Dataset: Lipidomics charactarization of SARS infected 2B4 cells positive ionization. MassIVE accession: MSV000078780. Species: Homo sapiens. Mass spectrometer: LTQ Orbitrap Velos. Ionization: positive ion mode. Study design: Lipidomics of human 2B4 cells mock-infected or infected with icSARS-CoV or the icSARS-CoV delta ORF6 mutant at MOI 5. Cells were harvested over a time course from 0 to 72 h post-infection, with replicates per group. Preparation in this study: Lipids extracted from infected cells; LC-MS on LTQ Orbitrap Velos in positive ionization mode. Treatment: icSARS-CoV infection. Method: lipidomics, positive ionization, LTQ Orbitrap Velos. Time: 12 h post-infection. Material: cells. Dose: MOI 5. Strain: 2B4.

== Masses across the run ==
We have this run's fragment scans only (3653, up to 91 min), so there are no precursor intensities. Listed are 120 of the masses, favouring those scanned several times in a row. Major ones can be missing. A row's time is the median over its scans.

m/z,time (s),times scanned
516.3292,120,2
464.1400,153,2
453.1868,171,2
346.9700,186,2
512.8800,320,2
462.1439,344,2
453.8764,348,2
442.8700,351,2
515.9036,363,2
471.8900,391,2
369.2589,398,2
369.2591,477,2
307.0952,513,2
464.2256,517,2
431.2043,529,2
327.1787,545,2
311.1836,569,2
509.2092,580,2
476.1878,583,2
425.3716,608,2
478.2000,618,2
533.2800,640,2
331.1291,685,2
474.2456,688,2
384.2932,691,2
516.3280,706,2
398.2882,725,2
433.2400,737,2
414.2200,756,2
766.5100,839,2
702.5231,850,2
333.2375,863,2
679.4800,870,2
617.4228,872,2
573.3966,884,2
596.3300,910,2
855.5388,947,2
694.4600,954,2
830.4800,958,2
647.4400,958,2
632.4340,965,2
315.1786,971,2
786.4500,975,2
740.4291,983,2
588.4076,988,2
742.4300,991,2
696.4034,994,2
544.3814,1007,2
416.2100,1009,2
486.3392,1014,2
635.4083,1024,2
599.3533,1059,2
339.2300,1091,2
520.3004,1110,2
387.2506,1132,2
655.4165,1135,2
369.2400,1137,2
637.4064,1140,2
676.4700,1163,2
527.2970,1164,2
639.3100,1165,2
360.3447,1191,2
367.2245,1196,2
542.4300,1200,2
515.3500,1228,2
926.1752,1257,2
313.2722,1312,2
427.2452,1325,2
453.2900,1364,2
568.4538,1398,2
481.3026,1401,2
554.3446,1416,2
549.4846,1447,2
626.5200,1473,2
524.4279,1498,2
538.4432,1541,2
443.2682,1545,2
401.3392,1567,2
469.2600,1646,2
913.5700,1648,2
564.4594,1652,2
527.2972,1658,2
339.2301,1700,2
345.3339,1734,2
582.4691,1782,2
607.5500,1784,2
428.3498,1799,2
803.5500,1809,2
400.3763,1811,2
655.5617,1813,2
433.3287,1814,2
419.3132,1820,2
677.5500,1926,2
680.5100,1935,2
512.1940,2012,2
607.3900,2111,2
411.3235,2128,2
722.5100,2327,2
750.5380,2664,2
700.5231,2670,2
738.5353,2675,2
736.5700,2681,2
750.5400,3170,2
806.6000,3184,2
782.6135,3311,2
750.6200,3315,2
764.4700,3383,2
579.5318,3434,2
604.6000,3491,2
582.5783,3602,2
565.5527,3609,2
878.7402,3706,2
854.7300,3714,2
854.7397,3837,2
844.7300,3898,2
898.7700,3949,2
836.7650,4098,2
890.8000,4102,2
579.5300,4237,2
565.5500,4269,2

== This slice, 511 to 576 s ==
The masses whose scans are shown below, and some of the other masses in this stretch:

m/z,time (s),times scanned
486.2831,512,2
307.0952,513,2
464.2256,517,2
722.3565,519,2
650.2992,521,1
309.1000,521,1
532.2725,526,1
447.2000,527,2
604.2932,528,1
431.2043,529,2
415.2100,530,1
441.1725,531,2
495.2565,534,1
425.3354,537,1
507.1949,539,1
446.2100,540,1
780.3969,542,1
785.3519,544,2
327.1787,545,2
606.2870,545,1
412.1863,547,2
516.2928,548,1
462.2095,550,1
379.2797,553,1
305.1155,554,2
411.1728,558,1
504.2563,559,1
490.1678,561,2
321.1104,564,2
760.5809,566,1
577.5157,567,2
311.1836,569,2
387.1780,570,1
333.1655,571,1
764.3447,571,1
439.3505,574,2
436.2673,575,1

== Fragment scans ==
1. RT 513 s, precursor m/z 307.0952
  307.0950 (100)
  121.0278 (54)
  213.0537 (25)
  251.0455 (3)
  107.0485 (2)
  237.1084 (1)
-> C19H15O4+; most likely C19H14O4 as [M+H]+. No structure assigned. Confidence 0.92. Class: Benzene and substituted derivatives.
Peak assignments: m/z 121.0278 C7H5O2+ | m/z 213.0537 C13H9O3+ (loss of C6H6O) | m/z 307.0950 C19H15O4+ (precursor)
Chance of each structure for C19H14O4 [M+H]+: O=C(c1ccc(O)cc1)c1ccc(O)cc1-c1ccc(O)cc1, p=16% | [4-(4-hydroxyphenoxy)phenyl]-(4-hydroxyphenyl)methanone, O=C(c1ccc(O)cc1)c1ccc(Oc2ccc(O)cc2)cc1, p=4% | none of these, p=80%

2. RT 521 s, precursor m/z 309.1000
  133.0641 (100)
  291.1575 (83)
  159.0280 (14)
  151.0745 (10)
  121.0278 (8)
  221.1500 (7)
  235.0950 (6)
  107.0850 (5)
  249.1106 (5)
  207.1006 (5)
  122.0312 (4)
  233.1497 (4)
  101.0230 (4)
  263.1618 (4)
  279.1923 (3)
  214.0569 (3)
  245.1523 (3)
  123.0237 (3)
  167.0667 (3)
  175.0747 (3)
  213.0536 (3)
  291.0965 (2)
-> Low-mass fragments fit 159.0280 C6H7O5+, 107.0850 C8H11+. Formula: undetermined. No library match.

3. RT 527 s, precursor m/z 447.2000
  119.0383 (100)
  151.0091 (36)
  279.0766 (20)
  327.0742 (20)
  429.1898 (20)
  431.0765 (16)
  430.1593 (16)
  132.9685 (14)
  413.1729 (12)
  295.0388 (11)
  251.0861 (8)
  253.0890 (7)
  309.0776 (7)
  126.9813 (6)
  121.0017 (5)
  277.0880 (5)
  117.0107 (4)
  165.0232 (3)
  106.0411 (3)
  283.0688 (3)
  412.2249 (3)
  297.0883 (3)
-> The ion is C24H31O8+. This scan alone may not settle the call. Much of the strong signal is not assigned to this ion.

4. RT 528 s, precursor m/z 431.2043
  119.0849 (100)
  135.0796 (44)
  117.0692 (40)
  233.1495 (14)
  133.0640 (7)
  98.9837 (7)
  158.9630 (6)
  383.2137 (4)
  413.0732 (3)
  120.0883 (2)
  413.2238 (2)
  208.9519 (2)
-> Ion formula probably C24H31O7+. Confidence 0.63.
Peak assignments: m/z 117.0692 C9H9+ | m/z 119.0849 C9H11+ | m/z 133.0640 C9H9O+ | m/z 135.0796 C9H11O+

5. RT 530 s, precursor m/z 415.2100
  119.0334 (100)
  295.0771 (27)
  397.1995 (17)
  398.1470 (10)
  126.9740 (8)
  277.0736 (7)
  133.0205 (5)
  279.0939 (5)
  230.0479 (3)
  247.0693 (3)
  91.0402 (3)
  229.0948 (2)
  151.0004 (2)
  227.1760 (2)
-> Mass differences fit H2O to 397.1995. Low-mass fragments fit 119.0334 C4H7O4+. Formula: undetermined. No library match.

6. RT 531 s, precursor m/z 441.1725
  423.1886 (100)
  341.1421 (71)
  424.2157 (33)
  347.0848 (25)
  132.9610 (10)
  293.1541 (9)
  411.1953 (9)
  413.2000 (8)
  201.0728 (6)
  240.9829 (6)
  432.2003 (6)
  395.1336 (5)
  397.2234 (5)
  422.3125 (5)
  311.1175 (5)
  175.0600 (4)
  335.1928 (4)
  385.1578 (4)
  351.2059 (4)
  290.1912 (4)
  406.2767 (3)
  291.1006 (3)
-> Ion formula probably C21H29O10+. This scan alone may not settle the call. Much of the strong signal is not assigned to this ion.

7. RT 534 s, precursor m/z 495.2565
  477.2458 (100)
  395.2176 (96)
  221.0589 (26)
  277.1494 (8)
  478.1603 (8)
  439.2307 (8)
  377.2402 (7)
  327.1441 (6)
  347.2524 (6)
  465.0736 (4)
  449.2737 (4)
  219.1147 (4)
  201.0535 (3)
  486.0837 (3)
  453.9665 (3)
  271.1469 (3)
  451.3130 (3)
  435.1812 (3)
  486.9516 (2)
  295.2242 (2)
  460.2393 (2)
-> Mass differences fit H2O to 477.2458. Tentative formulas, best first: C27H35N4O5+, score 0.45. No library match.

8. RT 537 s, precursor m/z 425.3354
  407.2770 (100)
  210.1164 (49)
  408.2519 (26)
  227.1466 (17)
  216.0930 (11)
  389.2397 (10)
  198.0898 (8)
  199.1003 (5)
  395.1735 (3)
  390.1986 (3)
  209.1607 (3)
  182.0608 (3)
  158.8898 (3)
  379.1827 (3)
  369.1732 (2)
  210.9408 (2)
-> Ion formula probably C24H45N2O4+. This scan alone may not settle the call. Much of the strong signal is not assigned to this ion.

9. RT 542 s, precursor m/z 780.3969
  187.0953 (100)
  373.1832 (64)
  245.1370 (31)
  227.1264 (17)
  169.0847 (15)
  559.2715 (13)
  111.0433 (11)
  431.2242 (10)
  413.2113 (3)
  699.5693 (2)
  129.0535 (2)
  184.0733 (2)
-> C36H62NO17+; most likely C36H58O17 as [M+NH4]+. No structure assigned. Confidence 0.75.
Peak assignments: m/z 111.0433 C6H7O2+ | m/z 169.0847 C9H13O3+ | m/z 187.0953 C9H15O4+ | m/z 227.1264 C12H19O4+ | m/z 245.1370 C12H21O5+ | m/z 373.1832 C18H29O8+ | m/z 431.2242 C21H35O9+ | m/z 559.2715 C27H43O12+

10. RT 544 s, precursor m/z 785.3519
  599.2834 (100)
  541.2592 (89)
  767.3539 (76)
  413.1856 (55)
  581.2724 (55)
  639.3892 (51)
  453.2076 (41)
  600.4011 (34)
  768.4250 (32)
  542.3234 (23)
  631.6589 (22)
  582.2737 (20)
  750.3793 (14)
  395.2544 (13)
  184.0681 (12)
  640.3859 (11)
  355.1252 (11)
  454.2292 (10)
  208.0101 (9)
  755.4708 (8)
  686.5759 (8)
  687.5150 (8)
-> Comes out with scan 9, and the two masses fit one molecule, C36H58O17, as [M+NH4]+ there and [M+Na]+ here. So this ion is probably C36H58NaO17+.
Peak assignments: m/z 581.2724 C33H41O9+

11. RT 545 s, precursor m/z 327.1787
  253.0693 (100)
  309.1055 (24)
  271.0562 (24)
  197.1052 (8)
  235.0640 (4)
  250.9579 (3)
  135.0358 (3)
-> Ion formula probably C17H27O6+. This scan alone may not settle the call. Much of the strong signal is not assigned to this ion.

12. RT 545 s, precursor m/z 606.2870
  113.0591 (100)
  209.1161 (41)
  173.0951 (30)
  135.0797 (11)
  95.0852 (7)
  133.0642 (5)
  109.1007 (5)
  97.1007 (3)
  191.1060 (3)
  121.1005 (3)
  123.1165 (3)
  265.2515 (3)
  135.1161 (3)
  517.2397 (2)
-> C31H44NO11+; most likely C31H40O11 as [M+NH4]+. No structure assigned. Confidence 0.80. Class: Benzene and substituted derivatives.
Peak assignments: m/z 95.0852 C7H11+ | m/z 109.1007 C8H13+ | m/z 113.0591 C6H9O2+ | m/z 133.0642 C9H9O+ | m/z 135.0797 C9H11O+ | m/z 173.0951 C12H13O+ | m/z 209.1161 C12H17O3+

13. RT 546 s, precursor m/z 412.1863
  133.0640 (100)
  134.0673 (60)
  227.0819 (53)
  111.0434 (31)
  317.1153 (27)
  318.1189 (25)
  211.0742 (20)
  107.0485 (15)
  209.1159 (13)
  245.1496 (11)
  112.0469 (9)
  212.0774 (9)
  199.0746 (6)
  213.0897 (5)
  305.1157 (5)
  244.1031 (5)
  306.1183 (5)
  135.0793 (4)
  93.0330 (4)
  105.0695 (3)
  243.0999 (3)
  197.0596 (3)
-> The ion is C21H31ClNO5+. Confidence 0.99.
Peak assignments: m/z 93.0330 C6H5O+ | m/z 107.0485 C7H7O+ | m/z 111.0434 C6H7O2+ | m/z 133.0640 C9H9O+ | m/z 135.0793 C9H11O+ | m/z 199.0746 C13H11O2+ | m/z 209.1159 C12H17O3+ | m/z 211.0742 C14H11O2+ | m/z 213.0897 C14H13O2+ | m/z 227.0819 C12H16ClO2+ | m/z 317.1153 C18H20ClNO2+•

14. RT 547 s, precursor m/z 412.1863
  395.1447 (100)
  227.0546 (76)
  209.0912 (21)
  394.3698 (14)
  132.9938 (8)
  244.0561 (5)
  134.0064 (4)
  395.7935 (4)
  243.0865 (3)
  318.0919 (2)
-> The ion is C21H31ClNO5+. This scan alone may not settle the call. Much of the strong signal is not assigned to this ion.

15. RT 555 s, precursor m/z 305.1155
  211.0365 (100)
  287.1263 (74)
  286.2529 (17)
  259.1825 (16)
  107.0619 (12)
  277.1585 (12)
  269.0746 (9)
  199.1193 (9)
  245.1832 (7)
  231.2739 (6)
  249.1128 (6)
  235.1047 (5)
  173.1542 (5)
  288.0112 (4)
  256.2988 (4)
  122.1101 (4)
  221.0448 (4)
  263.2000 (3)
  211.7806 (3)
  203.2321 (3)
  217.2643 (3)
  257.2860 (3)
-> Ion formula probably C20H17O3+. This scan alone may not settle the call. Much of the strong signal is not assigned to this ion.

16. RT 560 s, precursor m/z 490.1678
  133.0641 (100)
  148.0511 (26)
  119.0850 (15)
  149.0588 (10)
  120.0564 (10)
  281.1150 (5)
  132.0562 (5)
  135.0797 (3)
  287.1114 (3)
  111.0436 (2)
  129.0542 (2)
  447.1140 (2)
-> Formula only (level 4): ion C24H28NO10+; adduct uncertain.
Peak assignments: m/z 119.0850 C9H11+ | m/z 133.0641 C9H9O+ | m/z 148.0511 C9H8O2+• | m/z 149.0588 C9H9O2+ | m/z 281.1150 C18H17O3+

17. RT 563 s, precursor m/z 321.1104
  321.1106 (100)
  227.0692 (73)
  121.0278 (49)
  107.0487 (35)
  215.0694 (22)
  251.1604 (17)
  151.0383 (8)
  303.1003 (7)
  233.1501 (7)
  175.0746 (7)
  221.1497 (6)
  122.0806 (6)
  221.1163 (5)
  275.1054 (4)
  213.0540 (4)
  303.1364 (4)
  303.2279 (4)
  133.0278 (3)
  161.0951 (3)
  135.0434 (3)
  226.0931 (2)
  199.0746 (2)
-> C20H17O4+; most likely C20H16O4 as [M+H]+. No structure assigned. Confidence 0.88.
Peak assignments: m/z 107.0487 C7H7O+ | m/z 121.0278 C7H5O2+ | m/z 133.0278 C8H5O2+ | m/z 151.0383 C8H7O3+ | m/z 175.0746 C11H11O2+ | m/z 213.0540 C13H9O3+ | m/z 215.0694 C13H11O3+ | m/z 227.0692 C14H11O3+ (loss of C6H6O) | m/z 275.1054 C19H15O2+ (loss of CH2O2) | m/z 303.1003 C20H15O3+ (loss of H2O) | m/z 321.1106 C20H17O4+ (precursor)

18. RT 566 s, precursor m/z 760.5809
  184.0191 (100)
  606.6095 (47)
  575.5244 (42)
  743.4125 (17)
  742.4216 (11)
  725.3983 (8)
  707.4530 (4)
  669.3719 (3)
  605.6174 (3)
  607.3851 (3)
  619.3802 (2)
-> Ion formula probably C42H83NO8P+. Much of the strong signal is not assigned to this ion.

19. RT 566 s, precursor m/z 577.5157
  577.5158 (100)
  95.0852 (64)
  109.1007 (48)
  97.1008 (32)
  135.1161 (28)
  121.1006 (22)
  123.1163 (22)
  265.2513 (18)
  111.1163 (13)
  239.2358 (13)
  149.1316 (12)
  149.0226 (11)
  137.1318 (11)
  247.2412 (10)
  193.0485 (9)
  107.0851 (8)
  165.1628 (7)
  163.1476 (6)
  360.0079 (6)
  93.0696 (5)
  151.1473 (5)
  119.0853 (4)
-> The ion is C37H69O4+. Confidence 1.00.
Peak assignments: m/z 93.0696 C7H9+ | m/z 95.0852 C7H11+ | m/z 97.1008 C7H13+ | m/z 107.0851 C8H11+ | m/z 109.1007 C8H13+ | m/z 111.1163 C8H15+ | m/z 119.0853 C9H11+ | m/z 121.1006 C9H13+ | m/z 123.1163 C9H15+ | m/z 135.1161 C10H15+ | m/z 137.1318 C10H17+ | m/z 149.1316 C11H17+ | m/z 151.1473 C11H19+ | m/z 163.1476 C12H19+ | m/z 165.1628 C12H21+ | m/z 239.2358 C16H31O+ | m/z 247.2412 C18H31+ | m/z 265.2513 C18H33O+ | m/z 577.5158 C37H69O4+ (precursor)

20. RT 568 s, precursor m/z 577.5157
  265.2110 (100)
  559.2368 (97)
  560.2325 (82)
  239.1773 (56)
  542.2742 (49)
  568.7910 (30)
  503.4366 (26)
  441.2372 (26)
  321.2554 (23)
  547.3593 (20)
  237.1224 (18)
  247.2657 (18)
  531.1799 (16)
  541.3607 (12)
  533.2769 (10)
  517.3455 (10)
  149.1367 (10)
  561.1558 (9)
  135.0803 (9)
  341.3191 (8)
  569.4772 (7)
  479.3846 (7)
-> Ion formula probably C37H69O4+. Much of the strong signal is not assigned to this ion.

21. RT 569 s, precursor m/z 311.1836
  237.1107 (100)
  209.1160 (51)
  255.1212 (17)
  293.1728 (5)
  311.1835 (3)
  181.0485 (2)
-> C17H27O5+; most likely C17H26O5 as [M+H]+. No structure assigned. Confidence 0.83.
Peak assignments: m/z 209.1160 C12H17O3+ | m/z 237.1107 C13H17O4+ (loss of C4H10O) | m/z 255.1212 C13H19O5+ (loss of C4H8) | m/z 293.1728 C17H25O4+ (loss of H2O) | m/z 311.1835 C17H27O5+ (precursor)

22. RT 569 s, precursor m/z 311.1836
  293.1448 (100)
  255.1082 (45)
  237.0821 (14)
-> Ion formula probably C17H27O5+. This scan alone may not settle the call. Much of the strong signal is not assigned to this ion.

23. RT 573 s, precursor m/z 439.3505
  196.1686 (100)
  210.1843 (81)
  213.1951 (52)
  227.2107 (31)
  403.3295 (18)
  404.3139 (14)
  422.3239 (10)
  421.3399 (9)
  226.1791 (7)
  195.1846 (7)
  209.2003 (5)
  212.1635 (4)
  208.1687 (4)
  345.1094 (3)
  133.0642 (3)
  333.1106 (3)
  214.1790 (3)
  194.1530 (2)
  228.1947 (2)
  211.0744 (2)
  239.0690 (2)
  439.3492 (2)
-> The ion is C25H47N2O4+. Confidence 0.94.
Peak assignments: m/z 195.1846 C12H23N2+ | m/z 196.1686 C12H22NO+ | m/z 208.1687 C13H22NO+ | m/z 209.2003 C13H25N2+ | m/z 210.1843 C13H24NO+ | m/z 212.1635 C12H22NO2+ | m/z 213.1951 C12H25N2O+ | m/z 226.1791 C13H24NO2+ | m/z 227.2107 C13H27N2O+ | m/z 403.3295 C25H43N2O2+ (loss of 2 H2O) | m/z 404.3139 C25H42NO3+ (loss of H2O + NH3) | m/z 421.3399 C25H45N2O3+ (loss of H2O) | m/z 422.3239 C25H44NO4+ (loss of NH3) | m/z 439.3492 C25H47N2O4+ (precursor)

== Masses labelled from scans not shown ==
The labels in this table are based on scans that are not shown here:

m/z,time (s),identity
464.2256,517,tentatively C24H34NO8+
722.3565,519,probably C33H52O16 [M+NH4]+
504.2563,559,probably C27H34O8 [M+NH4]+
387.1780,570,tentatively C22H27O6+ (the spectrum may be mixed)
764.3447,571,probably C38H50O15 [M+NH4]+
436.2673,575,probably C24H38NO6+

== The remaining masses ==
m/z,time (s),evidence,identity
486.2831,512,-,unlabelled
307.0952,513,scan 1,probably C19H14O4 [M+H]+
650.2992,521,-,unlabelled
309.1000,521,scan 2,unlabelled
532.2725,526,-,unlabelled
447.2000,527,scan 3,probably C24H31O8+ (the spectrum may be mixed)
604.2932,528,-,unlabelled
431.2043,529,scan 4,tentatively C24H31O7+
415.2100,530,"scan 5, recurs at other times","unlabelled (perhaps background, or a peak's tail)"
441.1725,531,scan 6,tentatively C21H29O10+ (the spectrum may be mixed)
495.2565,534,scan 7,unlabelled
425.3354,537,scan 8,tentatively C24H45N2O4+ (the spectrum may be mixed)
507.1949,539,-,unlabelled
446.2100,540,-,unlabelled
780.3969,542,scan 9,probably C36H58O17 [M+NH4]+
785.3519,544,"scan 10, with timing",probably [M+Na]+ of the molecule that gives 780.3969 (C36H58O17)
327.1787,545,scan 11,tentatively C17H27O6+ (the spectrum may be mixed)
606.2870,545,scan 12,probably C31H40O11 [M+NH4]+
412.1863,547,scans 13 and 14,C21H31ClNO5+
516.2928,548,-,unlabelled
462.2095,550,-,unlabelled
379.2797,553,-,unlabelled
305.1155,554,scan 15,tentatively C20H17O3+ (the spectrum may be mixed)
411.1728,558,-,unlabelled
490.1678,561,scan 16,C24H28NO10+
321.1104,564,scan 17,probably C20H16O4 [M+H]+
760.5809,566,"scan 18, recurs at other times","tentatively C42H83NO8P+ (the spectrum may be mixed) (perhaps background, or a peak's tail)"
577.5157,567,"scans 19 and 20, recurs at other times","C37H69O4+ (perhaps background, or a peak's tail)"
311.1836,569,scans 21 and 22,probably C17H26O5 [M+H]+
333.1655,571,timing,probably [M+Na]+ of the molecule that gives 311.1836 (C17H26O5)
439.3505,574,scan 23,C25H47N2O4+

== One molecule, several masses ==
- At 542 s, 2 masses probably come from one molecule, C36H58O17: 780.3969 [M+NH4]+ and 785.3519 [M+Na]+.
- At 569 s, 2 masses probably come from one molecule, C17H26O5: 311.1836 [M+H]+ and 333.1655 [M+Na]+.